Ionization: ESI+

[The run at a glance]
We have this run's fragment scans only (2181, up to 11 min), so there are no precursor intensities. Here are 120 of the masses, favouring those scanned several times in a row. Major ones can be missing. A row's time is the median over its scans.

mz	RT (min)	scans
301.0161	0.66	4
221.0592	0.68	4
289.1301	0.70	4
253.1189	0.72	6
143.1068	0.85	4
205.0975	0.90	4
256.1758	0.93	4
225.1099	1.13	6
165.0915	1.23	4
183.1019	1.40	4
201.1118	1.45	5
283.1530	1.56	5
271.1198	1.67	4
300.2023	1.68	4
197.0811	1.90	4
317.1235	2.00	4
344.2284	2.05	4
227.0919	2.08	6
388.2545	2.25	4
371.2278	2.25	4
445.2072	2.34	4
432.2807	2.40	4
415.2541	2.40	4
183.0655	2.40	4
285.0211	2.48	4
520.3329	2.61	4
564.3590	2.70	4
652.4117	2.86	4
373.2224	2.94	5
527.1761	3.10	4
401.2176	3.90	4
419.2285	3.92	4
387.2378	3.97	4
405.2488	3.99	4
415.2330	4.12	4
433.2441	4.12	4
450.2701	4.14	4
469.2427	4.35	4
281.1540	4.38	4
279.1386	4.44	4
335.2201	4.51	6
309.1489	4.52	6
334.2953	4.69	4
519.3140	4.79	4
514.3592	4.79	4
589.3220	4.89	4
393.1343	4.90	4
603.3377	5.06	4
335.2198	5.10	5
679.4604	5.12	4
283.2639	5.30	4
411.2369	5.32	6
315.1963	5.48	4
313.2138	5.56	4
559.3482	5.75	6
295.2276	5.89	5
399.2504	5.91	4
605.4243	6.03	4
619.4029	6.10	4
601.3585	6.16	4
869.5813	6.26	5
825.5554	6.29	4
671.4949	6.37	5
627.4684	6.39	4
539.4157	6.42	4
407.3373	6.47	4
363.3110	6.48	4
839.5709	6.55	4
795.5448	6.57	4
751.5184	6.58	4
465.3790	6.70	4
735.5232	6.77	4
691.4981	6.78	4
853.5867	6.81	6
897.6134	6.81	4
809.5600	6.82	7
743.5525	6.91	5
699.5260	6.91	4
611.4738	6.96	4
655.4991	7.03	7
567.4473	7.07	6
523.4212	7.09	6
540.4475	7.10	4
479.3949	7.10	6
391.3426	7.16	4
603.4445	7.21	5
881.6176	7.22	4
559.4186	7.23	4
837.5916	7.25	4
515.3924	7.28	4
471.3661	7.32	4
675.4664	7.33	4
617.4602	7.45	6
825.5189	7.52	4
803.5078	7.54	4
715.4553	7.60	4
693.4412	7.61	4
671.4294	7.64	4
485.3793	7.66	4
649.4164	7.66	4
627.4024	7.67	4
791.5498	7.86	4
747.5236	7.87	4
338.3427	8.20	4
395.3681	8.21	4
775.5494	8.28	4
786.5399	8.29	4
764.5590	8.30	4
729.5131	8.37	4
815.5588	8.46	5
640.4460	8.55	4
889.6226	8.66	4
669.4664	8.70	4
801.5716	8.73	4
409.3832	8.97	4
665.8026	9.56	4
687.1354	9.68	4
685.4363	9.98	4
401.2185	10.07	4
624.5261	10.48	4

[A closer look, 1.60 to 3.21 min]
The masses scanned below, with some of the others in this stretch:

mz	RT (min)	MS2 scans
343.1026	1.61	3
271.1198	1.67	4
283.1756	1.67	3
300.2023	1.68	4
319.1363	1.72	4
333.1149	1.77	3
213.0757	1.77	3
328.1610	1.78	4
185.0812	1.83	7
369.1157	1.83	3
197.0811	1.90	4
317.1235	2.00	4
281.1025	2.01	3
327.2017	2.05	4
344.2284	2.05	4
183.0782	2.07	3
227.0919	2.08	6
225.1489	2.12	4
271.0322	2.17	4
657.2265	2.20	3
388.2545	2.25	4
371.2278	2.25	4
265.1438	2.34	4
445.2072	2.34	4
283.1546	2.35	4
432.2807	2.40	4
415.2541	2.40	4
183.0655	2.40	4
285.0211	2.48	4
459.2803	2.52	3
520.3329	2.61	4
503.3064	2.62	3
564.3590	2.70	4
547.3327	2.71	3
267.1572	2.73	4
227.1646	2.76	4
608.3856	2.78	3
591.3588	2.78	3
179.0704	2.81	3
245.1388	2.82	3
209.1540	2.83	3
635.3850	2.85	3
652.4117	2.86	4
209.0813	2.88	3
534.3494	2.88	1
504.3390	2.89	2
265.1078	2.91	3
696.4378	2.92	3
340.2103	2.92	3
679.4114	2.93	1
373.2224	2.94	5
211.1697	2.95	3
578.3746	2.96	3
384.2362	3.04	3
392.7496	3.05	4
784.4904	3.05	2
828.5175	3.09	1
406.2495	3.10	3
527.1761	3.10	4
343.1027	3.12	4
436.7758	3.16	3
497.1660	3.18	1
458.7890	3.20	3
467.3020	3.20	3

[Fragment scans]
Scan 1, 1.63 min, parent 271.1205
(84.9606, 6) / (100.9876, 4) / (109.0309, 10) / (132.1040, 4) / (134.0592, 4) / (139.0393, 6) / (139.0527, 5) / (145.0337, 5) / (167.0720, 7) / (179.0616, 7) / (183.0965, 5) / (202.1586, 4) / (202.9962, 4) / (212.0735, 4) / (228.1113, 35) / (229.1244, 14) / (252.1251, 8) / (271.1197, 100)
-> No confident match or formula.

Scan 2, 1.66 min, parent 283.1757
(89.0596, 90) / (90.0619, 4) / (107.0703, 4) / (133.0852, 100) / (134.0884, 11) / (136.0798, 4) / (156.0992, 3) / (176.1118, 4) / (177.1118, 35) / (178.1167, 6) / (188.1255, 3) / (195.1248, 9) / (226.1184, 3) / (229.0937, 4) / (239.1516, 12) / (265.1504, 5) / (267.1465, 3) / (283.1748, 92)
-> Tentatively Hexaethylene glycol, OCCOCCOCCOCCOCCOCCO (C12H26O7, [M+H]+). This scan alone may not settle the call. (p = 0.54).
Ranked candidates for C12H26O7 [M+H]+: Hexaethylene glycol, OCCOCCOCCOCCOCCOCCO 54%; not listed 46%
Fragment ions: m/z 89.0596 C4H9O2+ loss of C8H18O5; m/z 133.0852 C6H13O3+ loss of C6H14O4; m/z 177.1118 C8H17O4+ loss of C4H10O3; m/z 283.1748 precursor

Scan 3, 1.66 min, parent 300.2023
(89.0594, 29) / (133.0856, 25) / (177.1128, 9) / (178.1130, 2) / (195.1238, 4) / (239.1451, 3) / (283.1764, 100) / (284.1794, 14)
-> Elutes with scan 2, and the two masses fit one molecule, C12H26O7, as [M+H]+ there and [M+NH4]+ here. That would make the ion C12H30NO7+.

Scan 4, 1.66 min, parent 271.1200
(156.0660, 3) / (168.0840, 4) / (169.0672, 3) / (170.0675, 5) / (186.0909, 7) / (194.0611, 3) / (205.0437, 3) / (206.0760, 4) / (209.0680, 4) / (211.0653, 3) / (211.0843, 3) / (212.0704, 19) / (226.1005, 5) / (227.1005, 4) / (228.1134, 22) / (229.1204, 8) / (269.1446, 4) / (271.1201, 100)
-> Precursor loses HNCO to 228.1134.

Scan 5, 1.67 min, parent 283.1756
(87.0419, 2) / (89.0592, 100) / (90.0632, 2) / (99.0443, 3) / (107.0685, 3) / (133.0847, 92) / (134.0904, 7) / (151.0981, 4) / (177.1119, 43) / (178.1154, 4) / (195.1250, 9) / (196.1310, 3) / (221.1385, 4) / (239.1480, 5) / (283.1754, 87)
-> [M+H]+, C12H26O7, C(COCCOCCO)OCCOCCOCCO, Hexaethylene glycol [level 2]. Class: Organooxygen compounds.
Fragment ions: m/z 89.0592 C4H9O2+ loss of C8H18O5; m/z 177.1119 C8H17O4+ loss of C4H10O3; m/z 239.1480 C10H23O6+ loss of C2H4O; m/z 283.1754 precursor

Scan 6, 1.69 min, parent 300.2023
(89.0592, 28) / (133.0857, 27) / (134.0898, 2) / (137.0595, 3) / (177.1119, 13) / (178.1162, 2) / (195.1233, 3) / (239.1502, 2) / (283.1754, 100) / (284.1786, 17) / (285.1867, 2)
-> Appears at about the same time as scan 5, and together they fit one molecule, C12H26O7, as [M+H]+ there and [M+NH4]+ here. Hexaethylene glycol, OCCOCCOCCOCCOCCOCCO; C12H26O7, [M+NH4]+. No standard was run. (p = 0.96). Likely class: Organooxygen compounds.
Ranked candidates for C12H26O7 [M+NH4]+: Hexaethylene glycol, OCCOCCOCCOCCOCCOCCO 96%; not listed 4%
Fragment ions: m/z 89.0592 C4H9O2+; m/z 133.0857 C6H13O3+; m/z 283.1754 C12H27O7+ loss of NH3

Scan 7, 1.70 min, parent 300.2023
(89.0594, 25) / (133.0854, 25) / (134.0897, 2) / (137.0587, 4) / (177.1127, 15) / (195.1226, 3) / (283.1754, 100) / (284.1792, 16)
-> Comes out with scan 5, and the two masses fit one molecule, C12H26O7, as [M+H]+ there and [M+NH4]+ here. Hexaethylene glycol, OCCOCCOCCOCCOCCOCCO; C12H26O7, [M+NH4]+. No standard was run. (p = 0.96). Likely class: Organooxygen compounds.
Ranked candidates for C12H26O7 [M+NH4]+: Hexaethylene glycol, OCCOCCOCCOCCOCCOCCO 96%; not listed 4%
Fragment ions: m/z 89.0594 C4H9O2+; m/z 133.0854 C6H13O3+; m/z 283.1754 C12H27O7+ loss of NH3

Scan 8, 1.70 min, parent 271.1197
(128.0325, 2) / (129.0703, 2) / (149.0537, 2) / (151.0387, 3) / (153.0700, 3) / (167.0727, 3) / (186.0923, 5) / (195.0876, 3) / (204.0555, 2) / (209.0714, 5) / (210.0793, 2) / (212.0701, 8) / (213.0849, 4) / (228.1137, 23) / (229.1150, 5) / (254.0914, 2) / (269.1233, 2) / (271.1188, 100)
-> Formula only (level 4): C14H14N4O2, [M+H]+.
Fragment ions: m/z 129.0703 C10H9+ loss of C4H6N4O2; m/z 153.0700 C12H9+ loss of C2H6N4O2; m/z 167.0727 C12H9N+•; m/z 195.0876 C8H11N4O2+ loss of C6H4; m/z 209.0714 C13H9N2O+ loss of CH6N2O; m/z 212.0701 C13H10NO2+ loss of CH5N3; m/z 228.1137 C13H14N3O+ loss of HNCO; m/z 254.0914 C14H12N3O2+ loss of NH3; m/z 271.1188 precursor

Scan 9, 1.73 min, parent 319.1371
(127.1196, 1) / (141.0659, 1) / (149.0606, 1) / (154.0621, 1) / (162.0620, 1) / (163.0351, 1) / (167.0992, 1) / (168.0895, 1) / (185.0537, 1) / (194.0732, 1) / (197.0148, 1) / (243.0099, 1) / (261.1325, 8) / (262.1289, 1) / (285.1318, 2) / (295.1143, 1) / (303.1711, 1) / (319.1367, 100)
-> Best ion formula, uncertain: C12H24NaO8+. This scan alone may not settle the call.

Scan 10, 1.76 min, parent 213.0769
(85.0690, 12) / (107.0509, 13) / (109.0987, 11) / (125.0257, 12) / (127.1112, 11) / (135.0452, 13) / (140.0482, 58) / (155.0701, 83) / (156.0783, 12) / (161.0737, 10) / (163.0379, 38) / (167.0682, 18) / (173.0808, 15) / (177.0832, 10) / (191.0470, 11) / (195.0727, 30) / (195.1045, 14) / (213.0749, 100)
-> Ion formula C10H13O5+; adduct and structure open. This scan alone may not settle the call.

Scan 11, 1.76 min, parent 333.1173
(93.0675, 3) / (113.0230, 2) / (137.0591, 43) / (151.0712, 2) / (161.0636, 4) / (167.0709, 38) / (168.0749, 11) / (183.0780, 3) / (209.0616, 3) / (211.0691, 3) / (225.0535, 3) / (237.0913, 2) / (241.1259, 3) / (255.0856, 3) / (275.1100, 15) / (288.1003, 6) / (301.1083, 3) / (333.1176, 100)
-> Small ions: 167.0709 C9H11O3+, 113.0230 C5H5O3+.

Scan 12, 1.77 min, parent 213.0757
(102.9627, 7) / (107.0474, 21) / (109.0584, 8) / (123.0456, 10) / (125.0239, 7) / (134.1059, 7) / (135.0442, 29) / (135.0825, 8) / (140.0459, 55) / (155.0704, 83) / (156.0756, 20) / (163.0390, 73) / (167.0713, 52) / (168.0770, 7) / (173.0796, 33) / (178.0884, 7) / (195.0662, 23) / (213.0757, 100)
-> C10H13O5+; most likely C10H12O5 as [M+H]+. No structure assigned. This scan alone may not settle the call. (p = 0.84).
Ranked candidates for C10H12O5 [M+H]+: Danielone, COc1cc(C(=O)CO)cc(OC)c1O 42%; not listed 58%
Fragment ions: m/z 125.0239 C6H5O3+ loss of C4H8O2; m/z 135.0442 C8H7O2+ loss of C2H6O3; m/z 140.0459 C7H8O3+•; m/z 155.0704 C8H11O3+ loss of C2H2O2; m/z 163.0390 C9H7O3+; m/z 213.0757 precursor

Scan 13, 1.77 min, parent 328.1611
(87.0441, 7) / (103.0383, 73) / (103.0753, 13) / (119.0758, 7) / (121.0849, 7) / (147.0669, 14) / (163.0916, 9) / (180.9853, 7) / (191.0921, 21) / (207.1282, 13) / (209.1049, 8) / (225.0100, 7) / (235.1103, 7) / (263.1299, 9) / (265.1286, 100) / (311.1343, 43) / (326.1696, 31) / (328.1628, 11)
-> Precursor loses NH3 to 311.1343. Ranked ion formulas (unconfirmed): C12H26NO9+, score 0.66. If right, neutral C12H22O9, [M+NH4]+. If C12H26NO9+: fragment formulas: 311.1343 C12H23O9+, 265.1286 C11H21O7+, 191.0921 C8H15O5+, 121.0849 C5H13O3+, 103.0753 C5H11O2+, 103.0383 C4H7O3+, 87.0441 C4H7O2+.

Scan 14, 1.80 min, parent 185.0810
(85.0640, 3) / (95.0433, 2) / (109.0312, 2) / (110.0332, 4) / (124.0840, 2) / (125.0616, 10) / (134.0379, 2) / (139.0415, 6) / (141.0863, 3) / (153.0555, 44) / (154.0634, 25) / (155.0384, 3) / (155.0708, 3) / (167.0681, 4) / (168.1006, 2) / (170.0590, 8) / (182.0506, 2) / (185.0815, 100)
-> Ion formula C9H13O4+; adduct and structure open. This scan alone may not settle the call.

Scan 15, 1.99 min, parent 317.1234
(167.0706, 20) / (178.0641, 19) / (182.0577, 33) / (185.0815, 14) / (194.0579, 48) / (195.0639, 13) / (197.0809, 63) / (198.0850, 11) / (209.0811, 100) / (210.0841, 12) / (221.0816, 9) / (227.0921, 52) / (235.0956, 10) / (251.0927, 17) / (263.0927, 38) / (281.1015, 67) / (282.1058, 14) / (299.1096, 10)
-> Ion formula C14H21O8+; adduct and structure open. (p = 1.00).
Fragment ions: m/z 167.0706 C9H11O3+ loss of C5H10O5; m/z 182.0577 C9H10O4+•; m/z 185.0815 C9H13O4+ loss of C5H8O4; m/z 194.0579 C10H10O4+•; m/z 197.0809 C10H13O4+ loss of C4H8O4; m/z 209.0811 C11H13O4+ loss of C3H8O4; m/z 221.0816 C12H13O4+; m/z 227.0921 C11H15O5+ loss of C3H6O3; m/z 235.0956 C13H15O4+; m/z 281.1015 C14H17O6+ loss of 2 H2O

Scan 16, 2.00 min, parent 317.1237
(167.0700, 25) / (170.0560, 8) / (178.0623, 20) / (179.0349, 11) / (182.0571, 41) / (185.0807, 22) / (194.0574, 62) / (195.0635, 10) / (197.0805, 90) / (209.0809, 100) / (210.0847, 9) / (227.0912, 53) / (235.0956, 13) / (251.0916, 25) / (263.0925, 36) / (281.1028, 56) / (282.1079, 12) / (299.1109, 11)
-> Ion formula C14H21O8+; adduct and structure open. (p = 1.00).
Fragment ions: m/z 167.0700 C9H11O3+ loss of C5H10O5; m/z 178.0623 C10H10O3+•; m/z 182.0571 C9H10O4+•; m/z 185.0807 C9H13O4+ loss of C5H8O4; m/z 194.0574 C10H10O4+•; m/z 197.0805 C10H13O4+ loss of C4H8O4; m/z 209.0809 C11H13O4+ loss of C3H8O4; m/z 227.0912 C11H15O5+ loss of C3H6O3; m/z 235.0956 C13H15O4+; m/z 251.0916 C13H15O5+; m/z 281.1028 C14H17O6+ loss of 2 H2O

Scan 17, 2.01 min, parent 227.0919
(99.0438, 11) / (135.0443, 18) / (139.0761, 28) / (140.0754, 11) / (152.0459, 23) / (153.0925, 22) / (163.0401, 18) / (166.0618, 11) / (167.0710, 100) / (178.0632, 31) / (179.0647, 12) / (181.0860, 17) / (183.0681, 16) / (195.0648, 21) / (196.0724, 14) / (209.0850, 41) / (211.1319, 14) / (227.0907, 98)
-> Ion formula C11H15O5+; adduct and structure open. (p = 0.97).
Fragment ions: m/z 99.0438 C5H7O2+ loss of C6H8O3; m/z 135.0443 C8H7O2+ loss of C3H8O3; m/z 139.0761 C8H11O2+ loss of C3H4O3; m/z 152.0459 C8H8O3+•; m/z 166.0618 C9H10O3+•; m/z 167.0710 C9H11O3+ loss of C2H4O2; m/z 178.0632 C10H10O3+•; m/z 181.0860 C10H13O3+ loss of CH2O2; m/z 195.0648 C10H11O4+ loss of CH4O; m/z 196.0724 C10H12O4+•; m/z 227.0907 precursor

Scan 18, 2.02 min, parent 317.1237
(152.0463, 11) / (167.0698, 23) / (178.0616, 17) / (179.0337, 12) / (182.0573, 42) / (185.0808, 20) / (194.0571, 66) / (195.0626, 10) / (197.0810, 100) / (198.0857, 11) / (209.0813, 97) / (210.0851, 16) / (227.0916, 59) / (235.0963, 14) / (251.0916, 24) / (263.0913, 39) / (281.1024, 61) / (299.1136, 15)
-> Ion formula C14H21O8+; adduct and structure open. (p = 1.00).
Fragment ions: m/z 152.0463 C8H8O3+•; m/z 167.0698 C9H11O3+ loss of C5H10O5; m/z 178.0616 C10H10O3+•; m/z 182.0573 C9H10O4+•; m/z 185.0808 C9H13O4+ loss of C5H8O4; m/z 194.0571 C10H10O4+•; m/z 197.0810 C10H13O4+ loss of C4H8O4; m/z 209.0813 C11H13O4+ loss of C3H8O4; m/z 227.0916 C11H15O5+ loss of C3H6O3; m/z 235.0963 C13H15O4+; m/z 251.0916 C13H15O5+; m/z 263.0913 C14H15O5+ loss of 3 H2O; m/z 281.1024 C14H17O6+ loss of 2 H2O; m/z 299.1136 C14H19O7+ loss of H2O

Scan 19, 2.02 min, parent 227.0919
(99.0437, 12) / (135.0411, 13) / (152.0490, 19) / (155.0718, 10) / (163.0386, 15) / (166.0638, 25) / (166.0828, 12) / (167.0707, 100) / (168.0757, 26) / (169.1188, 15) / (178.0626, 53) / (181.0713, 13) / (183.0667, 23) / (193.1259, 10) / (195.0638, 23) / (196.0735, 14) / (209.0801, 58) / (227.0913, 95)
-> Ion formula C11H15O5+; adduct and structure open. (p = 0.91).
Fragment ions: m/z 99.0437 C5H7O2+ loss of C6H8O3; m/z 163.0386 C9H7O3+; m/z 167.0707 C9H11O3+ loss of C2H4O2; m/z 178.0626 C10H10O3+•; m/z 196.0735 C10H12O4+•; m/z 209.0801 C11H13O4+ loss of H2O; m/z 227.0913 precursor

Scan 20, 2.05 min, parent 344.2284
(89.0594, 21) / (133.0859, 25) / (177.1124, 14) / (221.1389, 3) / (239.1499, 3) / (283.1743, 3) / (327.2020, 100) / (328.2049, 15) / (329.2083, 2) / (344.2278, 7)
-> heptaethylene glycol, OCCOCCOCCOCCOCCOCCOCCO; C14H30O8, [M+NH4]+. No standard was run. (p = 0.97). Likely class: Organooxygen compounds.
Ranked candidates for C14H30O8 [M+NH4]+: heptaethylene glycol, OCCOCCOCCOCCOCCOCCOCCO 97%; not listed 3%
Fragment ions: m/z 89.0594 C4H9O2+; m/z 133.0859 C6H13O3+; m/z 177.1124 C8H17O4+; m/z 327.2020 C14H31O8+ loss of NH3; m/z 344.2278 precursor

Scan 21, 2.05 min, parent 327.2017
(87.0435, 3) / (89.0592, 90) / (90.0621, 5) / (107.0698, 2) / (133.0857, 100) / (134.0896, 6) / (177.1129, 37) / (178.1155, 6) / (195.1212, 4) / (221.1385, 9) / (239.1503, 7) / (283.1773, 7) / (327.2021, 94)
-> Appears at about the same time as scan 20, and together they fit one molecule, C14H30O8, as [M+NH4]+ there and [M+H]+ here. heptaethylene glycol, OCCOCCOCCOCCOCCOCCOCCO; C14H30O8, [M+H]+. No standard was run. (p = 0.96). Likely class: Organooxygen compounds.
Ranked candidates for C14H30O8 [M+H]+: heptaethylene glycol, OCCOCCOCCOCCOCCOCCOCCO 96%; not listed 4%
Fragment ions: m/z 89.0592 C4H9O2+; m/z 133.0857 C6H13O3+ loss of C8H18O5; m/z 177.1129 C8H17O4+ loss of C6H14O4; m/z 221.1385 C10H21O5+ loss of C4H10O3; m/z 327.2021 precursor

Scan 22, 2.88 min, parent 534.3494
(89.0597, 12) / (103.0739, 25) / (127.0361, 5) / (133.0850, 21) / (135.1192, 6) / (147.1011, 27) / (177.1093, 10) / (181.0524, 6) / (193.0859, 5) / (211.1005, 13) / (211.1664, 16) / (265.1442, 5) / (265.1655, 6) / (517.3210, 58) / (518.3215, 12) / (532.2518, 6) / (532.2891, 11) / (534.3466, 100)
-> Ion formula C23H52NO12+; adduct and structure open. (p = 0.93). Likely class: Organooxygen compounds.
Fragment ions: m/z 89.0597 C4H9O2+; m/z 133.0850 C6H13O3+; m/z 147.1011 C7H15O3+; m/z 181.0524 C12H7NO+•; m/z 193.0859 C11H13O3+; m/z 265.1442 C15H21O4+; m/z 265.1655 C12H25O6+; m/z 517.3210 C23H49O12+ loss of NH3; m/z 534.3466 precursor

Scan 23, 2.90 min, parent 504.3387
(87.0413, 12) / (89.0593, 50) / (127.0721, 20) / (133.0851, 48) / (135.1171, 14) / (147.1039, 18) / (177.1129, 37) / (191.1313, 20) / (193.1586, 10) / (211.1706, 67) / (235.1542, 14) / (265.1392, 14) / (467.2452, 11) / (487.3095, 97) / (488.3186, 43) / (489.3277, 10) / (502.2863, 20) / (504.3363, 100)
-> Ion formula C22H50NO11+; adduct and structure open. This ion alone may not settle the call. (p = 0.91).
Fragment ions: m/z 89.0593 C4H9O2+; m/z 133.0851 C6H13O3+; m/z 135.1171 C10H15+; m/z 177.1129 C8H17O4+; m/z 191.1313 C12H17NO+•; m/z 193.1586 C13H21O+; m/z 235.1542 C11H23O5+; m/z 487.3095 C22H47O11+ loss of NH3; m/z 504.3363 precursor

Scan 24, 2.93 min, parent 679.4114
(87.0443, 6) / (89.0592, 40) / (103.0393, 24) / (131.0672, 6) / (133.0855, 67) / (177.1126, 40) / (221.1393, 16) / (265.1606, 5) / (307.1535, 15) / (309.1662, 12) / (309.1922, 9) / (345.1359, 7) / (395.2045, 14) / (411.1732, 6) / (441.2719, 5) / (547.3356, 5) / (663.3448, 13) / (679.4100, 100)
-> HO-PEG15-OH, OCCOCCOCCOCCOCCOCCOCCOCCOCCOCCOCCOCCOCCOCCOCCO; C30H62O16, [M+H]+. No standard was run. (p = 0.92). Likely class: Organooxygen compounds.
Ranked candidates for C30H62O16 [M+H]+: HO-PEG15-OH, OCCOCCOCCOCCOCCOCCOCCOCCOCCOCCOCCOCCOCCOCCOCCO 92%; not listed 8%
Fragment ions: m/z 87.0443 C4H7O2+; m/z 89.0592 C4H9O2+; m/z 103.0393 C4H7O3+; m/z 133.0855 C6H13O3+; m/z 177.1126 C8H17O4+; m/z 307.1535 C17H23O5+; m/z 679.4100 precursor

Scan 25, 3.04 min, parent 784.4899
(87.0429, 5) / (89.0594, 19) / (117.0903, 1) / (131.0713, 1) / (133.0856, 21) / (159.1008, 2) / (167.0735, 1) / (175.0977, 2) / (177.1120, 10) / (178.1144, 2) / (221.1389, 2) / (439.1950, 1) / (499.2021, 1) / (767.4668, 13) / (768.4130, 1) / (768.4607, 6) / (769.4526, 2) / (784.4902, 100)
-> Ion formula C34H74NO18+; adduct and structure open. (p = 0.93). Likely class: Organooxygen compounds.
Fragment ions: m/z 89.0594 C4H9O2+; m/z 117.0903 C6H13O2+; m/z 133.0856 C6H13O3+; m/z 159.1008 C8H15O3+; m/z 177.1120 C8H17O4+; m/z 221.1389 C10H21O5+; m/z 768.4607 C33H70NO18+ loss of CH4; m/z 784.4902 precursor

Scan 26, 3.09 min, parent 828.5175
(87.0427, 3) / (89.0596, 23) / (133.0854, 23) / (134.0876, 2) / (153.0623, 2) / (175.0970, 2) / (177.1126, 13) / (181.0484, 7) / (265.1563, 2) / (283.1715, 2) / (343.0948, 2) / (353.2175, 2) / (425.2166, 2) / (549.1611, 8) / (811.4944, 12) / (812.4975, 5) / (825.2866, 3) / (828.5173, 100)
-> Tentatively OCCOCCOCCOCCOCCOCCOCCOCCOCCOCCOCCOCCOCCOCCOCCOCCOCCOCCO (C36H74O19, [M+NH4]+). This scan alone may not settle the call. (p = 0.66).
Ranked candidates for C36H74O19 [M+NH4]+: OCCOCCOCCOCCOCCOCCOCCOCCOCCOCCOCCOCCOCCOCCOCCOCCOCCOCCO 66%; not listed 34%
Fragment ions: m/z 89.0596 C4H9O2+; m/z 133.0854 C6H13O3+; m/z 175.0970 C8H15O4+; m/z 177.1126 C8H17O4+; m/z 343.0948 C22H15O4+; m/z 353.2175 C16H33O8+; m/z 425.2166 C22H33O8+

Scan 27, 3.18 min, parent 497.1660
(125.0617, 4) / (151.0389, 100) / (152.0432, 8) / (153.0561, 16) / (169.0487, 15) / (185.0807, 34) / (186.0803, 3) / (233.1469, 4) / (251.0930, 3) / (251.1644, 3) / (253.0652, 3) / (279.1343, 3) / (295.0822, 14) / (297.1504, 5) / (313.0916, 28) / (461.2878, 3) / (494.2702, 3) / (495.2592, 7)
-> C23H29O12+; most likely C23H28O12 as [M+H]+. No structure assigned. (p = 0.95). Likely class: Tannins.
Ranked candidates for C23H28O12 [M+H]+: COc1cc(C(=O)OCC2OC(Oc3cc(OC)c(OC)c(OC)c3)C(O)C(O)C2O)ccc1O 52%; not listed 48%
Fragment ions: m/z 151.0389 C8H7O3+; m/z 169.0487 C8H9O4+; m/z 185.0807 C9H13O4+; m/z 295.0822 C14H15O7+; m/z 313.0916 C14H17O8+ loss of C9H12O4

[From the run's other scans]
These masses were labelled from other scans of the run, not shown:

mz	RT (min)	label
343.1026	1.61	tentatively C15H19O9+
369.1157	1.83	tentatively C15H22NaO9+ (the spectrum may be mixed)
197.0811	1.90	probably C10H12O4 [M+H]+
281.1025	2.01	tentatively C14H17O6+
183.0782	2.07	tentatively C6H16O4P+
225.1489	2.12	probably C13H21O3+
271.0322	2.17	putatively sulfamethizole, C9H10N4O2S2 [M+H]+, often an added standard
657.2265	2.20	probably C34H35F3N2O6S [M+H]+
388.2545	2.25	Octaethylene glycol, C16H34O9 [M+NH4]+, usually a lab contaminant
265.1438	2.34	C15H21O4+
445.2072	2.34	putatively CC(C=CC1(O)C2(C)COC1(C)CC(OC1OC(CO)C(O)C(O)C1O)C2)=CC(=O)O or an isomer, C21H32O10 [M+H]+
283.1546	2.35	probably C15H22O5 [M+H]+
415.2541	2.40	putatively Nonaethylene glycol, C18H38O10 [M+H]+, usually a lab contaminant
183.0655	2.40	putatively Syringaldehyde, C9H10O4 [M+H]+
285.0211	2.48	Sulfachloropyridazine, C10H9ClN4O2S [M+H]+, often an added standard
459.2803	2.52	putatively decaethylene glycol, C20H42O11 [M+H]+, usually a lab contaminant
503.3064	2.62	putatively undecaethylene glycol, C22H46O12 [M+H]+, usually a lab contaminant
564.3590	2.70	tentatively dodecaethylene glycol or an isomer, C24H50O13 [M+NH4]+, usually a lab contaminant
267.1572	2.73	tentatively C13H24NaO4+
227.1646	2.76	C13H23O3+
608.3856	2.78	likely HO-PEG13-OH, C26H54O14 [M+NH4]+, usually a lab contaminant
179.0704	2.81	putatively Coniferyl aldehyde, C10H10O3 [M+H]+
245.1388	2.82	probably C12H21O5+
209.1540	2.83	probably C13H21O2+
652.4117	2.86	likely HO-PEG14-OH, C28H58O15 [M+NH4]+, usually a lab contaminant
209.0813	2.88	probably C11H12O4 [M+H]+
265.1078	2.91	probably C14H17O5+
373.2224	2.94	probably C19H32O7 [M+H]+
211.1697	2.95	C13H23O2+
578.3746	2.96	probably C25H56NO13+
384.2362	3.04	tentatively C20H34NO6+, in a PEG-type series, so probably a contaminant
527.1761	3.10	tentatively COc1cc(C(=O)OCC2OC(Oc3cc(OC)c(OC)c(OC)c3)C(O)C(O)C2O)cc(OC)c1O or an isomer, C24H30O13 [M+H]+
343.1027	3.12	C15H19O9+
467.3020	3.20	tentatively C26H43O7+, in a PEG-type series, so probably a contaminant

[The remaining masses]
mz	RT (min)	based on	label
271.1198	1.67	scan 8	probably C14H14N4O2 [M+H]+
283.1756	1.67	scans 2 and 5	putatively Hexaethylene glycol, C12H26O7 [M+H]+, usually a lab contaminant
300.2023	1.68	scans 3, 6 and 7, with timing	probably [M+NH4]+ of the molecule that gives 283.1756 (putatively Hexaethylene glycol), usually a lab contaminant
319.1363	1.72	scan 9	tentatively C12H24NaO8+
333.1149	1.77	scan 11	not assigned
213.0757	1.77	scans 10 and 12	probably C10H12O5 [M+H]+
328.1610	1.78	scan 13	not assigned
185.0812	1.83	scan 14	probably C9H13O4+
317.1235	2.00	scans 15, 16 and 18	C14H21O8+
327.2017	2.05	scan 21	heptaethylene glycol, C14H30O8 [M+H]+, usually a lab contaminant
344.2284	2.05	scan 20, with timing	probably [M+NH4]+ of the molecule that gives 327.2017 (heptaethylene glycol), usually a lab contaminant
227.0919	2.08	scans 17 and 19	C11H15O5+
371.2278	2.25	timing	probably [M+H]+ of the molecule that gives 388.2545 (Octaethylene glycol), usually a lab contaminant
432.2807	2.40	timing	probably [M+NH4]+ of the molecule that gives 415.2541 (putatively Nonaethylene glycol), usually a lab contaminant
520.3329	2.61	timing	probably [M+NH4]+ of the molecule that gives 503.3064 (putatively undecaethylene glycol), usually a lab contaminant
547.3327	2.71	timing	probably [M+H]+ of the molecule that gives 564.3590 (tentatively dodecaethylene glycol or an isomer), usually a lab contaminant
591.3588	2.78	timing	probably [M+H]+ of the molecule that gives 608.3856 (likely HO-PEG13-OH), usually a lab contaminant
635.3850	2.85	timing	probably [M+H]+ of the molecule that gives 652.4117 (likely HO-PEG14-OH), usually a lab contaminant
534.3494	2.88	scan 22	C23H52NO12+
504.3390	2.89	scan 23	probably C22H50NO11+
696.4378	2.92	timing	probably [M+NH4]+ of the molecule that gives 679.4114 (HO-PEG15-OH), usually a lab contaminant
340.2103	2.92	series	probably an ethoxylated polymer, one of a series 44.026 Da apart in neutral mass
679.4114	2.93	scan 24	HO-PEG15-OH, C30H62O16 [M+H]+, usually a lab contaminant
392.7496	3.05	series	probably an ethoxylated polymer, one of a series 44.026 Da apart in neutral mass
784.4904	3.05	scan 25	C34H74NO18+, in a PEG-type series, so probably a contaminant
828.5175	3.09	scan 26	tentatively OCCOCCOCCOCCOCCOCCOCCOCCOCCOCCOCCOCCOCCOCCOCCOCCOCCOCCO, C36H74O19 [M+NH4]+, usually a lab contaminant
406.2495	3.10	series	probably an ethoxylated polymer, one of a series 44.026 Da apart in neutral mass
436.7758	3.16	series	probably an ethoxylated polymer, one of a series 44.026 Da apart in neutral mass
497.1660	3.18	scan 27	probably C23H28O12 [M+H]+
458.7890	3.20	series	probably an ethoxylated polymer, one of a series 44.026 Da apart in neutral mass

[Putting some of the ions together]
- At 1.67 min, 2 masses probably come from one molecule, putatively Hexaethylene glycol (C12H26O7), usually a lab contaminant: 283.1756 [M+H]+ and 300.2023 [M+NH4]+.
- At 2.05 min, 2 masses probably come from one molecule, heptaethylene glycol (C14H30O8), usually a lab contaminant: 327.2017 [M+H]+ and 344.2284 [M+NH4]+.
- At 2.25 min, 2 masses probably come from one molecule, Octaethylene glycol (C16H34O9), usually a lab contaminant: 388.2545 [M+NH4]+ and 371.2278 [M+H]+.
- At 2.40 min, 2 masses probably come from one molecule, putatively Nonaethylene glycol (C18H38O10), usually a lab contaminant: 415.2541 [M+H]+ and 432.2807 [M+NH4]+.
- At 2.62 min, 2 masses probably come from one molecule, putatively undecaethylene glycol (C22H46O12), usually a lab contaminant: 503.3064 [M+H]+ and 520.3329 [M+NH4]+.
- At 2.70 min, 2 masses probably come from one molecule, tentatively dodecaethylene glycol or an isomer (C24H50O13), usually a lab contaminant: 564.3590 [M+NH4]+ and 547.3327 [M+H]+.
- At 2.78 min, 2 masses probably come from one molecule, likely HO-PEG13-OH (C26H54O14), usually a lab contaminant: 608.3856 [M+NH4]+ and 591.3588 [M+H]+.
- At 2.86 min, 2 masses probably come from one molecule, likely HO-PEG14-OH (C28H58O15), usually a lab contaminant: 652.4117 [M+NH4]+ and 635.3850 [M+H]+.
- At 2.93 min, 2 masses probably come from one molecule, HO-PEG15-OH (C30H62O16), usually a lab contaminant: 679.4114 [M+H]+ and 696.4378 [M+NH4]+.